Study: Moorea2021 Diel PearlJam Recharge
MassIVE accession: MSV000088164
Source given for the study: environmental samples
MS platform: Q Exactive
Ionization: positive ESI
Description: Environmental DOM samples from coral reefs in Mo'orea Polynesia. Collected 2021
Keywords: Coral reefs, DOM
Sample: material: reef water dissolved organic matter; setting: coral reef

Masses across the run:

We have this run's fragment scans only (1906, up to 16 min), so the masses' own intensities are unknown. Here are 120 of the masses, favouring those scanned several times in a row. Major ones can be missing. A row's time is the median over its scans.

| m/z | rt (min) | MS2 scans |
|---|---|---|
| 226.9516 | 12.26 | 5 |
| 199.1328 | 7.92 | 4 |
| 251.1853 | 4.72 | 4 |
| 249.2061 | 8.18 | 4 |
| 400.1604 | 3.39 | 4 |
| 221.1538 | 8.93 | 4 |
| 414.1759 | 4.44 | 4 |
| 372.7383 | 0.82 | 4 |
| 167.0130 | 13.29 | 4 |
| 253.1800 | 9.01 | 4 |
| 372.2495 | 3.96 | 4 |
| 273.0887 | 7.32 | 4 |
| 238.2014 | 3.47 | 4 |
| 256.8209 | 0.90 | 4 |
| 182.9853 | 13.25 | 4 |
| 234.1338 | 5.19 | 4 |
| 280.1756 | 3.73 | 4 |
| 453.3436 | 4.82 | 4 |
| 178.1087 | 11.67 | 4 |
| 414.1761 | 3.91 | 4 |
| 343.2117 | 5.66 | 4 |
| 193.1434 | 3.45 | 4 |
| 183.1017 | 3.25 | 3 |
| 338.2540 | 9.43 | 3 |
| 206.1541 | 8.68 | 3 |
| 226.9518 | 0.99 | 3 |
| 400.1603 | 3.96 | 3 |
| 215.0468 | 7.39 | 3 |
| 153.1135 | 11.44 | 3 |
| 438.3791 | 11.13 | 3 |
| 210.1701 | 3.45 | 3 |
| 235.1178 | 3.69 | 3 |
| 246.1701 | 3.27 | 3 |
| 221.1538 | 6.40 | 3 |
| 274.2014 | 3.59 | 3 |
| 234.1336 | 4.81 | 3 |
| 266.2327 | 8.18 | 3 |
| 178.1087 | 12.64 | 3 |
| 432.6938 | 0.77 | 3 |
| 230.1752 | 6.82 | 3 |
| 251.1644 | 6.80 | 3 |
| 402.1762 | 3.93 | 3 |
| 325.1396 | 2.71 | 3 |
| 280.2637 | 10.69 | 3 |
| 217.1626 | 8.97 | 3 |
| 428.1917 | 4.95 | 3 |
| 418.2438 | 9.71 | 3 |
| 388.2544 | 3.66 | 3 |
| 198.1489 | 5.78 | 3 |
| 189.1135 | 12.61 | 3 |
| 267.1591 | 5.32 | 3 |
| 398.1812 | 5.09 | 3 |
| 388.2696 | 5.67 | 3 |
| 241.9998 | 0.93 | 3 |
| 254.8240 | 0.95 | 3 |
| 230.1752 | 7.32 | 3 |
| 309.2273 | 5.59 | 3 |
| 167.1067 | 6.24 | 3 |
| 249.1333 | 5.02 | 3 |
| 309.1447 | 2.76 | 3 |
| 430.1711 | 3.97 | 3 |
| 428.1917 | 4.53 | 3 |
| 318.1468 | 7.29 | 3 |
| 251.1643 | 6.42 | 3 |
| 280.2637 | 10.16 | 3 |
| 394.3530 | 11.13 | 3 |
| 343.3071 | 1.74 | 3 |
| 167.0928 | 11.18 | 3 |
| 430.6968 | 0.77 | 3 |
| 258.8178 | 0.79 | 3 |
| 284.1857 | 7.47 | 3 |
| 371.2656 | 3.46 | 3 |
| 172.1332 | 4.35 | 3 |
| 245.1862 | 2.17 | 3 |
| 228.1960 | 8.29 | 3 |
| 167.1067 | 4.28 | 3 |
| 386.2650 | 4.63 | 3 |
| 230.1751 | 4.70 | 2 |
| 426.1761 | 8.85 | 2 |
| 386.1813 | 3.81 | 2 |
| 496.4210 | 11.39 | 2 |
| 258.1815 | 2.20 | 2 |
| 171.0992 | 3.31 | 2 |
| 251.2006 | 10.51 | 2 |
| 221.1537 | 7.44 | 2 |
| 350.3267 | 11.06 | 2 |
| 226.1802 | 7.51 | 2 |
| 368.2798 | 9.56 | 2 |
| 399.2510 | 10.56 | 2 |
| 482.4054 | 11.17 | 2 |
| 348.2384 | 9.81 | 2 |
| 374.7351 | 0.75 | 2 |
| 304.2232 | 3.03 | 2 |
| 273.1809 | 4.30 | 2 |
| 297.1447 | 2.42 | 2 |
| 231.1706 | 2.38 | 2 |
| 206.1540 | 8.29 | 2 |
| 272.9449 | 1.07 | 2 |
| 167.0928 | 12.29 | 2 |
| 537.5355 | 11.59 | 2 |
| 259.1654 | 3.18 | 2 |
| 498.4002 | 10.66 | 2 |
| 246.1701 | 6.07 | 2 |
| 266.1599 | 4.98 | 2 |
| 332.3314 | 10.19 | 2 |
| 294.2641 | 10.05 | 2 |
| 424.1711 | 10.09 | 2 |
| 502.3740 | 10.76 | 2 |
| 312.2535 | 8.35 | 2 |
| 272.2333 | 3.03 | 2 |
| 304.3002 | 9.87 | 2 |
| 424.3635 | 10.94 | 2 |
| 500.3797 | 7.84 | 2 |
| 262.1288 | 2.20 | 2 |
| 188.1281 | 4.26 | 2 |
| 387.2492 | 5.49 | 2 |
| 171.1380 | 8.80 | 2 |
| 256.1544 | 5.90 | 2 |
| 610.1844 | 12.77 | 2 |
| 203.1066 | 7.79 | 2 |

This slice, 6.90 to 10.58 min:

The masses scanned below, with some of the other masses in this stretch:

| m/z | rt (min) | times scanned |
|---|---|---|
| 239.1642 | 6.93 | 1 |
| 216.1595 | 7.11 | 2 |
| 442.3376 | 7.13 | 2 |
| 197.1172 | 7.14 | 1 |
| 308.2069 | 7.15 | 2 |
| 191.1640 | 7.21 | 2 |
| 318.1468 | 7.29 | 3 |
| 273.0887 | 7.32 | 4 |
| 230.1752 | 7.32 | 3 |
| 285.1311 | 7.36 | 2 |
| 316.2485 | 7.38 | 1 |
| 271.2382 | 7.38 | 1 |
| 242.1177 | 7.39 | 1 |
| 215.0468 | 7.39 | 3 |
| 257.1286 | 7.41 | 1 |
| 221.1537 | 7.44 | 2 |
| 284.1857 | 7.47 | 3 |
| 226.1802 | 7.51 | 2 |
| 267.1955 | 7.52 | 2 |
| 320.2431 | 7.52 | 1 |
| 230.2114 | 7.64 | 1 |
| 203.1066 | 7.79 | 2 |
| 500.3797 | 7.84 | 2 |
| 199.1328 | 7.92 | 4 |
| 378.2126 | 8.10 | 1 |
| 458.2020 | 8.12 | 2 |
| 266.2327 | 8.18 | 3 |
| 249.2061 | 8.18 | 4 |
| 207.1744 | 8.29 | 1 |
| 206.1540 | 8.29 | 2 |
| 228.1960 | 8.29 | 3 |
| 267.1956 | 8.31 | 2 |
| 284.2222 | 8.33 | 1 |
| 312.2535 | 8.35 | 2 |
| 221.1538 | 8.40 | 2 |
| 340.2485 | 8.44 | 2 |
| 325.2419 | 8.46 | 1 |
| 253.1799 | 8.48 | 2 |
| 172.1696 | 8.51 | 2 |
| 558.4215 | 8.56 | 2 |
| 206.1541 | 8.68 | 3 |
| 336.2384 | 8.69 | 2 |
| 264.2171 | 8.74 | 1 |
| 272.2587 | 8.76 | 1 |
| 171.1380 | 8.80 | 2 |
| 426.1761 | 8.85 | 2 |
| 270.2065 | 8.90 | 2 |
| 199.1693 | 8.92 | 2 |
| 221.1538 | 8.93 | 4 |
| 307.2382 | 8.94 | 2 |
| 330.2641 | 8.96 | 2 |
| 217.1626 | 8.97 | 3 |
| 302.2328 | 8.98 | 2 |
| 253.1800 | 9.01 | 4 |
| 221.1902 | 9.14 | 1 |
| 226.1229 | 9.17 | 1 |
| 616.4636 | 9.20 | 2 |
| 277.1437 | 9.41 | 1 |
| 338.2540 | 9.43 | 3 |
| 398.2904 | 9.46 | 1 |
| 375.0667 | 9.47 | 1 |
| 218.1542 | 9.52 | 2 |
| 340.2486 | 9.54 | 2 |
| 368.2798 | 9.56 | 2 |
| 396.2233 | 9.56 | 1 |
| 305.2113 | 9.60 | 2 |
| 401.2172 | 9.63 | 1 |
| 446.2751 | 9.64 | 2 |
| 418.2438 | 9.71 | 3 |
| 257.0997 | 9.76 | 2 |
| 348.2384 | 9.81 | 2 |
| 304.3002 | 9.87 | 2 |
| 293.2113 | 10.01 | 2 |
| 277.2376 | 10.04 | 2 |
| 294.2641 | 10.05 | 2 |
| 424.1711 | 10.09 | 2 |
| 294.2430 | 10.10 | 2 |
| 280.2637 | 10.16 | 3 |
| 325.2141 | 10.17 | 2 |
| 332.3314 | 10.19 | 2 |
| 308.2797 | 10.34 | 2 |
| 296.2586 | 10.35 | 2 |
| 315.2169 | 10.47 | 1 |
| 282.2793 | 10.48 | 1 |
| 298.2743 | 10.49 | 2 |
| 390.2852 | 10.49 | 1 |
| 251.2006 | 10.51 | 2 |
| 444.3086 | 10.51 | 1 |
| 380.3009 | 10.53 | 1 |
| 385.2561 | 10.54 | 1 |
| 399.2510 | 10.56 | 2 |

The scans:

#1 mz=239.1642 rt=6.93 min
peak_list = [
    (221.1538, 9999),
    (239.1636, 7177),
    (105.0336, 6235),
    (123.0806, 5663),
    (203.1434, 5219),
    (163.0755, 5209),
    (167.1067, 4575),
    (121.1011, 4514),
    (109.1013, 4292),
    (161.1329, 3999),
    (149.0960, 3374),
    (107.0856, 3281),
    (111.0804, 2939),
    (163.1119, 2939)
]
Likely formula C14H22O3 ([M+H]+, ion C14H23O3+).
Annotated peaks: 105.0336 C7H5O+; 107.0856 C8H11+; 109.1013 C8H13+; 111.0804 C7H11O+; 121.1011 C9H13+; 123.0806 C8H11O+; 149.0960 C10H13O+ (loss of C4H10O2); 161.1329 C12H17+ (loss of C2H6O3); 163.1119 C11H15O+ (loss of C3H8O2); 167.1067 C10H15O2+ (loss of C4H8O); 203.1434 C14H19O+ (loss of 2 H2O); 221.1538 C14H21O2+ (loss of H2O); 239.1636 precursor

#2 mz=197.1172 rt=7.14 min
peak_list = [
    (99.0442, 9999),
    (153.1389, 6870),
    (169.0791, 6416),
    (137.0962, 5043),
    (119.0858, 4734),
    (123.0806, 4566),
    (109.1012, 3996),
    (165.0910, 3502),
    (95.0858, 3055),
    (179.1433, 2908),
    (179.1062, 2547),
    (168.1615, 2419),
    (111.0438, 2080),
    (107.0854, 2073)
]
Neutral losses: H2O to 179.1062, CH4O to 165.0910, C2H4O2 to 137.0962. Small ions: 137.0962 C9H13O+, 123.0806 C8H11O+, 119.0858 C9H11+, 111.0438 C6H7O2+, 109.1012 C8H13+, 107.0854 C8H11+, 99.0442 C5H7O2+, 95.0858 C7H11+.

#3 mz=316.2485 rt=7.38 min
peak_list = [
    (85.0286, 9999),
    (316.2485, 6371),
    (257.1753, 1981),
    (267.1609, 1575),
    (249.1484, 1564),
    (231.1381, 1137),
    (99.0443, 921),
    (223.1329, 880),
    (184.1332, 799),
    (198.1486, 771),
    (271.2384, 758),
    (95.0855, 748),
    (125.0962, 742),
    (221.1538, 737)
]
Ion formula C17H34NO4+; adduct and structure open.
Annotated peaks: 85.0286 C4H5O2+; 95.0855 C7H11+; 99.0443 C5H7O2+; 125.0962 C8H13O+; 184.1332 C10H18NO2+; 198.1486 C11H20NO2+; 221.1538 C14H21O2+; 257.1753 C14H25O4+ (loss of C3H9N); 316.2485 precursor

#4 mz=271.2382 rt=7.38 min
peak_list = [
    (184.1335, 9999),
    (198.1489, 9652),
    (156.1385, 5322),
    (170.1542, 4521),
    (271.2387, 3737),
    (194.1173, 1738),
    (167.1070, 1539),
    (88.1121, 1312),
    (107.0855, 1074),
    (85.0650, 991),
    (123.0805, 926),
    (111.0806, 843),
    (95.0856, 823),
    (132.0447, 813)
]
Likely formula C15H30N2O2 ([M+H]+, ion C15H31N2O2+).
Annotated peaks: 85.0650 C5H9O+; 88.1121 C5H14N+; 95.0856 C7H11+; 107.0855 C8H11+; 111.0806 C7H11O+; 123.0805 C8H11O+; 156.1385 C9H18NO+; 170.1542 C10H20NO+; 184.1335 C10H18NO2+ (loss of C5H13N); 198.1489 C11H20NO2+ (loss of C4H11N); 271.2387 precursor

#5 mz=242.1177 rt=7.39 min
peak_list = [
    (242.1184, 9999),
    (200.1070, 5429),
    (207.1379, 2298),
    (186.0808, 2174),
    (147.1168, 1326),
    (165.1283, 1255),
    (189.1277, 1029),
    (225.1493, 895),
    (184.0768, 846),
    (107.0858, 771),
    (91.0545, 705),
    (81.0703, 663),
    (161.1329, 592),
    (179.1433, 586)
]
Ion formula C15H16NO2+; adduct and structure open.

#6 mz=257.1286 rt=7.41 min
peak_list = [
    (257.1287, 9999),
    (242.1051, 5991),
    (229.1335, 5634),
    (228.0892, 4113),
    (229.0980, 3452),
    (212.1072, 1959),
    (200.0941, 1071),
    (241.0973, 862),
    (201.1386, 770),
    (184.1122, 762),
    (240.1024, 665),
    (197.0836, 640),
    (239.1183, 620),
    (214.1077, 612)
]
Ion formula C15H17N2O2+; adduct and structure open.
Annotated peaks: 184.1122 C13H14N+ (loss of C2H3NO2); 197.0836 C13H11NO+•; 200.0941 C12H12N2O+•; 201.1386 C13H17N2+ (loss of C2O2); 212.1072 C14H14NO+ (loss of CH3NO); 228.0892 C13H12N2O2+•; 229.0980 C13H13N2O2+ (loss of C2H4); 229.1335 C14H17N2O+ (loss of CO); 239.1183 C15H15N2O+ (loss of H2O); 240.1024 C15H14NO2+ (loss of NH3); 241.0973 C14H13N2O2+ (loss of CH4); 242.1051 C14H14N2O2+•; 257.1287 precursor

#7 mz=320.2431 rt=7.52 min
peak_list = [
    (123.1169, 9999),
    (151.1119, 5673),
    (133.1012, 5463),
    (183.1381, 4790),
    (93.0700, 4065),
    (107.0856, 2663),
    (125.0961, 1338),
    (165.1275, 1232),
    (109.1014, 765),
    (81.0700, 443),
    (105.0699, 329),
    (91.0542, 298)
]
Ion formula C16H34NO5+; adduct and structure open.
Annotated peaks: 81.0700 C6H9+; 93.0700 C7H9+; 107.0856 C8H11+; 109.1014 C8H13+; 123.1169 C9H15+; 125.0961 C8H13O+; 133.1012 C10H13+; 151.1119 C10H15O+; 165.1275 C11H17O+

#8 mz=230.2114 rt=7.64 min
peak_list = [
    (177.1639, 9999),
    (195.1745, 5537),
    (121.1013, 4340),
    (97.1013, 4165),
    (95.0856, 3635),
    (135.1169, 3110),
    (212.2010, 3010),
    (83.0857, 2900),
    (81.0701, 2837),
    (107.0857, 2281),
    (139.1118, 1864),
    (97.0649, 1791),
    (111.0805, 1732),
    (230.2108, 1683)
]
Ion formula C13H28NO2+; adduct and structure open. Likely class: Fatty Acyls.
Annotated peaks: 81.0701 C6H9+; 83.0857 C6H11+; 95.0856 C7H11+; 97.0649 C6H9O+; 97.1013 C7H13+; 107.0857 C8H11+; 111.0805 C7H11O+; 121.1013 C9H13+; 135.1169 C10H15+; 177.1639 C13H21+ (loss of 2 H2O + NH3); 195.1745 C13H23O+ (loss of H2O + NH3); 212.2010 C13H26NO+ (loss of H2O); 230.2108 precursor

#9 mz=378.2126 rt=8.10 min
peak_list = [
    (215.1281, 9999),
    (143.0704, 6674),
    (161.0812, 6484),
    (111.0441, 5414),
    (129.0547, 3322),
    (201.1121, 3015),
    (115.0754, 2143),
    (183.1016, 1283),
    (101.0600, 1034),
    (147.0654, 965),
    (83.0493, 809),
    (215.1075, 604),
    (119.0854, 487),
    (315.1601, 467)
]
Likely formula C17H28O8 ([M+NH4]+, ion C17H32NO8+). Likely class: Carboxylic acids and derivatives.
Structure candidates for C17H28O8 [M+NH4]+, most likely first: COC(=O)CCCCC(=O)OCCCCOC(=O)CCCCC(=O)O (in silico) 0.07; O=C(O)CCCCCC(=O)OCCCCOC(=O)CCCCC(=O)O (in silico) 0.04; none of these 0.89
Annotated peaks: 83.0493 C5H7O+; 101.0600 C5H9O2+; 111.0441 C6H7O2+; 115.0754 C6H11O2+; 119.0854 C9H11+; 129.0547 C6H9O3+; 143.0704 C7H11O3+; 147.0654 C6H11O4+; 161.0812 C7H13O4+; 183.1016 C10H15O3+; 201.1121 C10H17O4+; 215.1075 C14H15O2+; 215.1281 C11H19O4+

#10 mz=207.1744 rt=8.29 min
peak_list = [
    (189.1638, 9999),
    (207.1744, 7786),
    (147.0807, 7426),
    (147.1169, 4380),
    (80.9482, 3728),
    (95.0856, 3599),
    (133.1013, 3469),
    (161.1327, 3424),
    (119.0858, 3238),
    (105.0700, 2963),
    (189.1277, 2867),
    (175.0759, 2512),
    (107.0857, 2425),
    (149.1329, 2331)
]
Ion formula C14H23O+; adduct and structure open.
Annotated peaks: 95.0856 C7H11+; 105.0700 C8H9+; 107.0857 C8H11+; 119.0858 C9H11+ (loss of C5H12O); 133.1013 C10H13+ (loss of C4H10O); 147.1169 C11H15+ (loss of C3H8O); 149.1329 C11H17+ (loss of C3H6O); 161.1327 C12H17+ (loss of C2H6O); 189.1638 C14H21+ (loss of H2O); 207.1744 precursor

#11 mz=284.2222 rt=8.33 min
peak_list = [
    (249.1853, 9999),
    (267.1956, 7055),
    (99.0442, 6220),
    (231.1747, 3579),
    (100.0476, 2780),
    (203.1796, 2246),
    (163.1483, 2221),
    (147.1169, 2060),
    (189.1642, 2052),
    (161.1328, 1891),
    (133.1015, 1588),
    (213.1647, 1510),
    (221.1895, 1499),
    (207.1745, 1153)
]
Ion formula C16H30NO3+; adduct and structure open.
Annotated peaks: 99.0442 C5H7O2+; 133.1015 C10H13+; 147.1169 C11H15+; 163.1483 C12H19+; 189.1642 C14H21+; 203.1796 C15H23+; 207.1745 C14H23O+ (loss of C2H7NO2); 213.1647 C16H21+; 221.1895 C15H25O+ (loss of CH5NO2); 231.1747 C16H23O+ (loss of 2 H2O + NH3); 249.1853 C16H25O2+ (loss of H2O + NH3); 267.1956 C16H27O3+ (loss of NH3)

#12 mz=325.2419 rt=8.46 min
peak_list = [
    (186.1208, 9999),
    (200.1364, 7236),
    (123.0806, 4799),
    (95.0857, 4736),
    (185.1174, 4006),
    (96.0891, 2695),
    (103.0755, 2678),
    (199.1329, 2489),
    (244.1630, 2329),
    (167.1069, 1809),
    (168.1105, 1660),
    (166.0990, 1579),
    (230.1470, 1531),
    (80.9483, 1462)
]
Best ion formula, uncertain: C15H34NO6+. The selected precursor is its M+1 isotope peak.

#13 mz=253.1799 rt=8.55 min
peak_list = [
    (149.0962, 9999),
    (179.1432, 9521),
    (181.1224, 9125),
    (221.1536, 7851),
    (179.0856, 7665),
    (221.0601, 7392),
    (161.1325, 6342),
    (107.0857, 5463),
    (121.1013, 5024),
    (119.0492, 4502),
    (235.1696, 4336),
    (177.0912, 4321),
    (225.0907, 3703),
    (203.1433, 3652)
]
Likely formula C15H24O3 ([M+H]+, ion C15H25O3+).
Annotated peaks: 107.0857 C8H11+; 119.0492 C8H7O+; 121.1013 C9H13+; 149.0962 C10H13O+; 161.1325 C12H17+ (loss of C3H8O3); 179.1432 C12H19O+ (loss of C3H6O2); 181.1224 C11H17O2+ (loss of C4H8O); 203.1433 C14H19O+; 221.1536 C14H21O2+ (loss of CH4O); 235.1696 C15H23O2+ (loss of H2O)

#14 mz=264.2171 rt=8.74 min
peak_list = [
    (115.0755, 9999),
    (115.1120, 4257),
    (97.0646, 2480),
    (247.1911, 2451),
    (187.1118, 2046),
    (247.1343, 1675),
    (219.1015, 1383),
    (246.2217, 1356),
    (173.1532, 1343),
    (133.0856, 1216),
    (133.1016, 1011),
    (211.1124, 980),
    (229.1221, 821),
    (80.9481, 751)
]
Likely formula C13H26O4 ([M+NH4]+, ion C13H30NO4+).
Annotated peaks: 97.0646 C6H9O+; 115.0755 C6H11O2+; 115.1120 C7H15O+; 133.0856 C6H13O3+; 133.1016 C10H13+; 173.1532 C10H21O2+ (loss of C3H9NO2); 247.1911 C13H27O4+ (loss of NH3)

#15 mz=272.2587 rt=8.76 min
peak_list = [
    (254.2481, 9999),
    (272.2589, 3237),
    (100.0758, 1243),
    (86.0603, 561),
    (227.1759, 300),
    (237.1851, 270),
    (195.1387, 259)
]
Likely formula C16H33NO2 ([M+H]+, ion C16H34NO2+).
Structure candidates for C16H33NO2 [M+H]+, most likely first: CCCCCCCCCCCCN1CCOC(O)C1 (in silico) 0.11; none of these 0.89
Annotated peaks: 86.0603 C4H8NO+; 100.0758 C5H10NO+; 254.2481 C16H32NO+ (loss of H2O); 272.2589 precursor

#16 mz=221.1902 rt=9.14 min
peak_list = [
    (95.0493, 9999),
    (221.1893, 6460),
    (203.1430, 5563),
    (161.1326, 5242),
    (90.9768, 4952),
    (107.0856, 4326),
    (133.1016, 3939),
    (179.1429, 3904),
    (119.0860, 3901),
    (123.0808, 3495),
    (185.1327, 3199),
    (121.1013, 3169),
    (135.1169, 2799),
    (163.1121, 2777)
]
Ion formula C15H25O+; adduct and structure open.
Annotated peaks: 95.0493 C6H7O+; 107.0856 C8H11+; 119.0860 C9H11+; 121.1013 C9H13+; 123.0808 C8H11O+ (loss of C7H14); 133.1016 C10H13+ (loss of C5H12O); 135.1169 C10H15+ (loss of C5H10O); 161.1326 C12H17+ (loss of C3H8O); 163.1121 C11H15O+ (loss of C4H10); 179.1429 C12H19O+ (loss of C3H6); 221.1893 precursor

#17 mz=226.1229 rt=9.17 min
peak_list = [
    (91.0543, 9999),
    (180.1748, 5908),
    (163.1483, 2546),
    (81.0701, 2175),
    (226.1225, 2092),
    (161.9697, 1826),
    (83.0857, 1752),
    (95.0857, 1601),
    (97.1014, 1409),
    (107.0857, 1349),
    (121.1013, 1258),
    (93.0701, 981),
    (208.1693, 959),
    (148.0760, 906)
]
Ion formula C15H16NO+; adduct and structure open.
Annotated peaks: 81.0701 C6H9+; 83.0857 C6H11+; 91.0543 C7H7+; 93.0701 C7H9+; 95.0857 C7H11+; 107.0857 C8H11+; 121.1013 C9H13+; 148.0760 C9H10NO+ (loss of C6H6); 226.1225 precursor

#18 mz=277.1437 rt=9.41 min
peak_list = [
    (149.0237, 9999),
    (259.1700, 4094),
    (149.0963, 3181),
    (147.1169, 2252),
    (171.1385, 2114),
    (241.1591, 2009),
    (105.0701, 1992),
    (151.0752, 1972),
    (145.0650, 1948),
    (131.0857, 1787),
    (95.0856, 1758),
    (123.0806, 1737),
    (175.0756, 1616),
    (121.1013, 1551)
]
Best ion formula, uncertain: C16H21O4+.
Annotated peaks: 95.0856 C7H11+; 105.0701 C8H9+; 121.1013 C9H13+; 123.0806 C8H11O+; 131.0857 C10H11+; 145.0650 C10H9O+; 147.1169 C11H15+; 149.0237 C8H5O3+; 149.0963 C10H13O+; 151.0752 C9H11O2+; 175.0756 C11H11O2+

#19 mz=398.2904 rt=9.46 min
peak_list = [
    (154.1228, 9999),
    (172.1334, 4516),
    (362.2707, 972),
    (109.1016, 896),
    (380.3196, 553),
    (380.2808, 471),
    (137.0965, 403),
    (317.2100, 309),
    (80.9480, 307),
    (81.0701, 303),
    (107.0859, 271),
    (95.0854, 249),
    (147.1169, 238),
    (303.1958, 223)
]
Likely formula C22H39NO5 ([M+H]+, ion C22H40NO5+). Likely class: Fatty Acyls.
Structure candidates for C22H39NO5 [M+H]+, most likely first: O=C(O)CCCCCCCCCCCC(=O)NCC1(CC(=O)O)CCCCC1 (in silico) 0.10; none of these 0.90
Annotated peaks: 109.1016 C8H13+; 137.0965 C9H13O+; 154.1228 C9H16NO+; 172.1334 C9H18NO2+; 380.2808 C22H38NO4+ (loss of H2O)

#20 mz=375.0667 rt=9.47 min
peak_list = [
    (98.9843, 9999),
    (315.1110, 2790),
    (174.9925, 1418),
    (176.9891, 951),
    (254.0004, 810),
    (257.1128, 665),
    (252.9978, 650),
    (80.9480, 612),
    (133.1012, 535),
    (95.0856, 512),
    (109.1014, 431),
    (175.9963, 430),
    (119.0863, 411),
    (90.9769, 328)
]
Small ions: 133.1012 C10H13+, 95.0856 C7H11+.

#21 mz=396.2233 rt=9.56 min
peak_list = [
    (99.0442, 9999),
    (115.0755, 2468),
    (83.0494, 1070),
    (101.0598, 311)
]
Likely formula C17H30O9 ([M+NH4]+, ion C17H34NO9+).
Annotated peaks: 83.0494 C5H7O+; 99.0442 C5H7O2+; 115.0755 C6H11O2+

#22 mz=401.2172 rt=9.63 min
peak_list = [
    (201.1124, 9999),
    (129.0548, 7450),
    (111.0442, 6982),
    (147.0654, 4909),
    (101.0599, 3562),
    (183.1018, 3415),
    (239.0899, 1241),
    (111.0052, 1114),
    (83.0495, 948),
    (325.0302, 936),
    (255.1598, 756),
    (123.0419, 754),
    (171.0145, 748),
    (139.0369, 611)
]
Ion formula C20H33O8+; adduct and structure open. Likely class: Carboxylic acids and derivatives.
Annotated peaks: 83.0495 C5H7O+; 101.0599 C5H9O2+; 111.0442 C6H7O2+; 129.0548 C6H9O3+; 147.0654 C6H11O4+; 183.1018 C10H15O3+; 201.1124 C10H17O4+; 255.1598 C14H23O4+

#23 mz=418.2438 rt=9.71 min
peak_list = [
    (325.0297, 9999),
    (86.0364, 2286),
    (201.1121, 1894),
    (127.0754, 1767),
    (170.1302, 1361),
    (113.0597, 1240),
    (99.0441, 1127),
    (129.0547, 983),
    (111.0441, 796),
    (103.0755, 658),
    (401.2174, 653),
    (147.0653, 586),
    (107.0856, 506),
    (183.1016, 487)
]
Ion formula C20H36NO8+; adduct and structure open. Much of the strong signal is not assigned to this ion.

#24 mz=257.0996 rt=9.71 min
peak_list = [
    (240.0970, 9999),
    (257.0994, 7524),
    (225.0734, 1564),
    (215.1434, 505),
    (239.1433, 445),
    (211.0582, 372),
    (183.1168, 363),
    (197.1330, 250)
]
Ion formula C16H17OS+; adduct and structure open.
Annotated peaks: 225.0734 C15H13S+ (loss of CH4O); 240.0970 C16H16S+•; 257.0994 precursor

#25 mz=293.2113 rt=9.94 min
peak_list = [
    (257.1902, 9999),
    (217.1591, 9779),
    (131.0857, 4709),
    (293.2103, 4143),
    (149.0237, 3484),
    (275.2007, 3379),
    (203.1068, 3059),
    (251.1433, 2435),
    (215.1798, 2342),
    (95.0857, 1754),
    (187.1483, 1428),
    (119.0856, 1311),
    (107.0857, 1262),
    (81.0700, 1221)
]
Ion formula C18H29O3+; adduct and structure open.
Annotated peaks: 81.0700 C6H9+; 95.0857 C7H11+; 107.0857 C8H11+; 119.0856 C9H11+; 131.0857 C10H11+; 187.1483 C14H19+; 215.1798 C16H23+ (loss of C2H6O3); 217.1591 C15H21O+ (loss of C3H8O2); 257.1902 C18H25O+ (loss of 2 H2O); 275.2007 C18H27O2+ (loss of H2O); 293.2103 precursor

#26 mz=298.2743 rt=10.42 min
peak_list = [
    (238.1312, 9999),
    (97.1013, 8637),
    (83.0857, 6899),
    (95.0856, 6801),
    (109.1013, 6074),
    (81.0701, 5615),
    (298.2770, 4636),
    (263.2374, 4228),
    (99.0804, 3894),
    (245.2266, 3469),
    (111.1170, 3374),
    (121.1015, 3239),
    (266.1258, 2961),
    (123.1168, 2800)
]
Ion formula C18H36NO2+; adduct and structure open.
Annotated peaks: 81.0701 C6H9+; 83.0857 C6H11+; 95.0856 C7H11+; 97.1013 C7H13+; 99.0804 C6H11O+; 109.1013 C8H13+; 111.1170 C8H15+; 121.1015 C9H13+; 123.1168 C9H15+; 245.2266 C18H29+ (loss of 2 H2O + NH3); 263.2374 C18H31O+ (loss of H2O + NH3); 298.2770 precursor

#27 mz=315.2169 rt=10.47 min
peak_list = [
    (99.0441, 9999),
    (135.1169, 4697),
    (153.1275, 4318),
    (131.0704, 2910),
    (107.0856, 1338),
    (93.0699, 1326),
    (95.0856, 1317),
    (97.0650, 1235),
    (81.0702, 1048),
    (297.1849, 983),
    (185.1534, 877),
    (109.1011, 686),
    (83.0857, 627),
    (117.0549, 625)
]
Best ion formula, uncertain: C17H31O5+.
Annotated peaks: 81.0702 C6H9+; 83.0857 C6H11+; 93.0699 C7H9+; 95.0856 C7H11+; 97.0650 C6H9O+; 99.0441 C5H7O2+; 107.0856 C8H11+; 109.1011 C8H13+; 117.0549 C5H9O3+; 131.0704 C6H11O3+; 135.1169 C10H15+; 153.1275 C10H17O+; 185.1534 C11H21O2+

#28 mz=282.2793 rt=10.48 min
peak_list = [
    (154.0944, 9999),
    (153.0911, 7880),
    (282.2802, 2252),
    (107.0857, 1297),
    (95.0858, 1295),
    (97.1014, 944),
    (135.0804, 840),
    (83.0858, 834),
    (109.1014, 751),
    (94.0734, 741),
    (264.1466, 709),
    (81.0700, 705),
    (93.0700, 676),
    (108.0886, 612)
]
Ion formula C18H36NO+; adduct and structure open. This scan alone may not settle the call. Much of the strong signal is not assigned to this ion.

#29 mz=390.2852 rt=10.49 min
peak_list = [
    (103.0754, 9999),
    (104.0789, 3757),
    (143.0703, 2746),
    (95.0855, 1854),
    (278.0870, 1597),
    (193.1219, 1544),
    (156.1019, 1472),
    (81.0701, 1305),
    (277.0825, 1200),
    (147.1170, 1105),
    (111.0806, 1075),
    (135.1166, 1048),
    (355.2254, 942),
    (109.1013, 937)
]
Best ion formula, uncertain: C20H40NO6+.
Annotated peaks: 81.0701 C6H9+; 95.0855 C7H11+; 103.0754 C5H11O2+; 109.1013 C8H13+; 111.0806 C7H11O+; 135.1166 C10H15+; 143.0703 C7H11O3+; 147.1170 C11H15+; 156.1019 C8H14NO2+; 193.1219 C12H17O2+

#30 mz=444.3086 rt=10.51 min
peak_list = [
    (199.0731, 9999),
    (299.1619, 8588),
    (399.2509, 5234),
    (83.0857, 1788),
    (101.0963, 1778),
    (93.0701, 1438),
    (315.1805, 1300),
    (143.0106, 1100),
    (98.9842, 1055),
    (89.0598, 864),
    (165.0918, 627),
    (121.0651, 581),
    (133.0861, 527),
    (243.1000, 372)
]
Likely formula C20H43O7P ([M+NH4]+, ion C20H47NO7P+).
Structure candidates for C20H43O7P [M+NH4]+, most likely first: CCCCCCOCCOP(=O)(OCCOCCCC)OCCOCCCC (in silico) 0.10; none of these 0.90
Annotated peaks: 83.0857 C6H11+; 89.0598 C4H9O2+; 93.0701 C7H9+; 98.9842 H4O4P+; 101.0963 C6H13O+; 121.0651 C8H9O+; 133.0861 C6H13O3+; 143.0106 C2H8O5P+; 165.0918 C10H13O2+; 199.0731 C6H16O5P+; 299.1619 C12H28O6P+; 399.2509 C18H40O7P+ (loss of C2H7N)

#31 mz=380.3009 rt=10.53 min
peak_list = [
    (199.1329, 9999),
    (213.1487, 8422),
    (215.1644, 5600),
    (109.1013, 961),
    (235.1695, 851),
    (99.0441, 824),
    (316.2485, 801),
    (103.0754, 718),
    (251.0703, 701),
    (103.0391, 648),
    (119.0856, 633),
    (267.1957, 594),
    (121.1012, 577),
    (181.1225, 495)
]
Likely formula C19H38O6 ([M+NH4]+, ion C19H42NO6+). Much of the strong signal is not assigned to this ion.

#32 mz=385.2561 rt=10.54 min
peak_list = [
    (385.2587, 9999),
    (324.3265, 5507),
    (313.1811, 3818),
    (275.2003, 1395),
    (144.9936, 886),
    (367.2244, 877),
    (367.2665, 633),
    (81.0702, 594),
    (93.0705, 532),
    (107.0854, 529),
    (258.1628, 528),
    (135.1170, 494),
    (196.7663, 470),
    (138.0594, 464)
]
Comes out with scan 31, and together they fit one molecule, C19H38O6, as [M+NH4]+ there and [M+Na]+ here. That would make the ion C19H38NaO6+.

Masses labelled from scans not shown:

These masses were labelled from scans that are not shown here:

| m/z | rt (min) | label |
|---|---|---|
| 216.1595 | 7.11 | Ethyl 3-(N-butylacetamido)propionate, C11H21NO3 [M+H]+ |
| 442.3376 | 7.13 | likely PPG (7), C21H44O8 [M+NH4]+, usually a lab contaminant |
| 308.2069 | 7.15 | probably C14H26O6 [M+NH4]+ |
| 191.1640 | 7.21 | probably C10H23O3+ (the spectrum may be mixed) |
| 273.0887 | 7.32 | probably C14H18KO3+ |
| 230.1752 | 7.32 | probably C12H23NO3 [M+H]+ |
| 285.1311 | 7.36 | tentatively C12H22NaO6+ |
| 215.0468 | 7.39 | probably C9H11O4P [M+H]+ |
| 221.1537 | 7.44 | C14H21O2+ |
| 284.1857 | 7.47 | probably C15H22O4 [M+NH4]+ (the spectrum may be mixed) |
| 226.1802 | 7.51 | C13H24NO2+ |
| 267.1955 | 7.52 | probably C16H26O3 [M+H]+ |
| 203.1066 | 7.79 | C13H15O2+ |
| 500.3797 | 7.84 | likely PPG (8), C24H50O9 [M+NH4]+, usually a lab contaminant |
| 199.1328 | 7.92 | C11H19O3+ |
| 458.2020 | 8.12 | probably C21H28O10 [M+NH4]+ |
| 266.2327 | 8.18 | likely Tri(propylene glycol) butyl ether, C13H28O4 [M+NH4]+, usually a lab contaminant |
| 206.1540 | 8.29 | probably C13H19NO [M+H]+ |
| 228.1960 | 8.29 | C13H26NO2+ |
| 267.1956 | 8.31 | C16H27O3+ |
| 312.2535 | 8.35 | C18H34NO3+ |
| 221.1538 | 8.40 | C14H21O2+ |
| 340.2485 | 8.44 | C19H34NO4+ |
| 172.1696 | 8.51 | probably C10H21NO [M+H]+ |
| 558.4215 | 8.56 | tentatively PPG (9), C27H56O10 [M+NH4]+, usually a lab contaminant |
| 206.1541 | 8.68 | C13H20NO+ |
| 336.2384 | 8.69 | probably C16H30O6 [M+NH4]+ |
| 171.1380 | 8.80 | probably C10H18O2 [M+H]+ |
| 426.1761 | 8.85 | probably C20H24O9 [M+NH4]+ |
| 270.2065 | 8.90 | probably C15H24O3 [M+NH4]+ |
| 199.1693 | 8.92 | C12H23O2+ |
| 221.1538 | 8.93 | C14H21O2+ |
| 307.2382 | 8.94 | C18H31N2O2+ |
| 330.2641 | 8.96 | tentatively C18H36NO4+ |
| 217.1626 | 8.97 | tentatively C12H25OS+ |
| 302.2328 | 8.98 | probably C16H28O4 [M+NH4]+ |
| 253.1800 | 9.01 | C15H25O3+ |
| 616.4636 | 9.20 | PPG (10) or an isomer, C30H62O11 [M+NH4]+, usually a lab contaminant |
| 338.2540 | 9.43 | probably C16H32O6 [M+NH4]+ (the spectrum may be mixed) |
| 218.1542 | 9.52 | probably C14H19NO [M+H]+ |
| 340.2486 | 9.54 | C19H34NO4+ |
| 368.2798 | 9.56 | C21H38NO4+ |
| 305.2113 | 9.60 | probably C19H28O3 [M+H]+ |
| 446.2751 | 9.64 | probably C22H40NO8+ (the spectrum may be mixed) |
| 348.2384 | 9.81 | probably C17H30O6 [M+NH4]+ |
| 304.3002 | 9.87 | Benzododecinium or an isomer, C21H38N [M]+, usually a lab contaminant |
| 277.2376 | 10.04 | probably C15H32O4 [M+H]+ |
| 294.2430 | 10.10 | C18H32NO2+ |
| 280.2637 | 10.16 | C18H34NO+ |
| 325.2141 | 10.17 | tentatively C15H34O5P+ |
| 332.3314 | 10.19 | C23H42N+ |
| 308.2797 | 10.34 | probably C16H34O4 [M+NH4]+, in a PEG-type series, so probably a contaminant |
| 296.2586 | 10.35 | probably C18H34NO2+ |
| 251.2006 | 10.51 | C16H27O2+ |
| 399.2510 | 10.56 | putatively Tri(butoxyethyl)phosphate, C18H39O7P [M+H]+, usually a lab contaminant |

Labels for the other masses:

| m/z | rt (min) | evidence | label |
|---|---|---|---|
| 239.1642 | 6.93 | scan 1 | probably C14H22O3 [M+H]+ |
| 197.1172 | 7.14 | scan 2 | unassigned |
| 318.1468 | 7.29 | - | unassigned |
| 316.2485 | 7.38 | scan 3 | C17H34NO4+ |
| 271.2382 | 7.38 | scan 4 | probably C15H30N2O2 [M+H]+ |
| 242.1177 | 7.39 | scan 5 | probably C15H16NO2+ |
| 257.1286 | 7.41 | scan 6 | C15H17N2O2+ |
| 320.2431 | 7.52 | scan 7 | C16H34NO5+ |
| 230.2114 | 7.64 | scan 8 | C13H28NO2+ |
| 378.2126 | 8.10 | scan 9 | probably C17H28O8 [M+NH4]+ |
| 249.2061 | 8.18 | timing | probably [M+H]+ of the molecule that gives 266.2327 (likely Tri(propylene glycol) butyl ether), usually a lab contaminant |
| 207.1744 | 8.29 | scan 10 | C14H23O+ |
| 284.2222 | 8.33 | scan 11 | C16H30NO3+ |
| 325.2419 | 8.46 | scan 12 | perhaps an isotope peak of C15H34NO6+ |
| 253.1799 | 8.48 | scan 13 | probably C15H24O3 [M+H]+ |
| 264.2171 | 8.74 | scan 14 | probably C13H26O4 [M+NH4]+ |
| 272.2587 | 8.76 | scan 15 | probably C16H33NO2 [M+H]+ |
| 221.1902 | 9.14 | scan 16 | C15H25O+ |
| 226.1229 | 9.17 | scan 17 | C15H16NO+ |
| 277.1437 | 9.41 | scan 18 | tentatively C16H21O4+ |
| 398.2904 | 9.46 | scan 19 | probably C22H39NO5 [M+H]+ |
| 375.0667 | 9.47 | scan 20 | unassigned |
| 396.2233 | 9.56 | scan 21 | probably C17H30O9 [M+NH4]+ |
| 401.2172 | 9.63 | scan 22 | C20H33O8+ |
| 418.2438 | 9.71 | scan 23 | probably C20H36NO8+ (the spectrum may be mixed) |
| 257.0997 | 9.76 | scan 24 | C16H17OS+ |
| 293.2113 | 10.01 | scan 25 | C18H29O3+ |
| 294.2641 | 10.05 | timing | probably [M+NH4]+ of the molecule that gives 277.2376 (C15H32O4) |
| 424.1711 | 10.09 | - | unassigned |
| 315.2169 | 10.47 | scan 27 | tentatively C17H31O5+ |
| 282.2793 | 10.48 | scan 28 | probably C18H36NO+ (the spectrum may be mixed) |
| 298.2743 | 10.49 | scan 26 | C18H36NO2+ |
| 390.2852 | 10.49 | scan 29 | tentatively C20H40NO6+ |
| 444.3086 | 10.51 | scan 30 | probably C20H43O7P [M+NH4]+ |
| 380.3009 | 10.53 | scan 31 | probably C19H38O6 [M+NH4]+ (the spectrum may be mixed) |
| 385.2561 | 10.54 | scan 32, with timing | probably [M+Na]+ of the molecule that gives 380.3009 (C19H38O6) |

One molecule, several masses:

- At 8.18 min, 2 masses probably come from one molecule, likely Tri(propylene glycol) butyl ether (C13H28O4), usually a lab contaminant: 266.2327 [M+NH4]+ and 249.2061 [M+H]+.
- At 10.04 min, 2 masses probably come from one molecule, C15H32O4: 277.2376 [M+H]+ and 294.2641 [M+NH4]+.
- At 10.53 min, 2 masses probably come from one molecule, C19H38O6: 380.3009 [M+NH4]+ and 385.2561 [M+Na]+.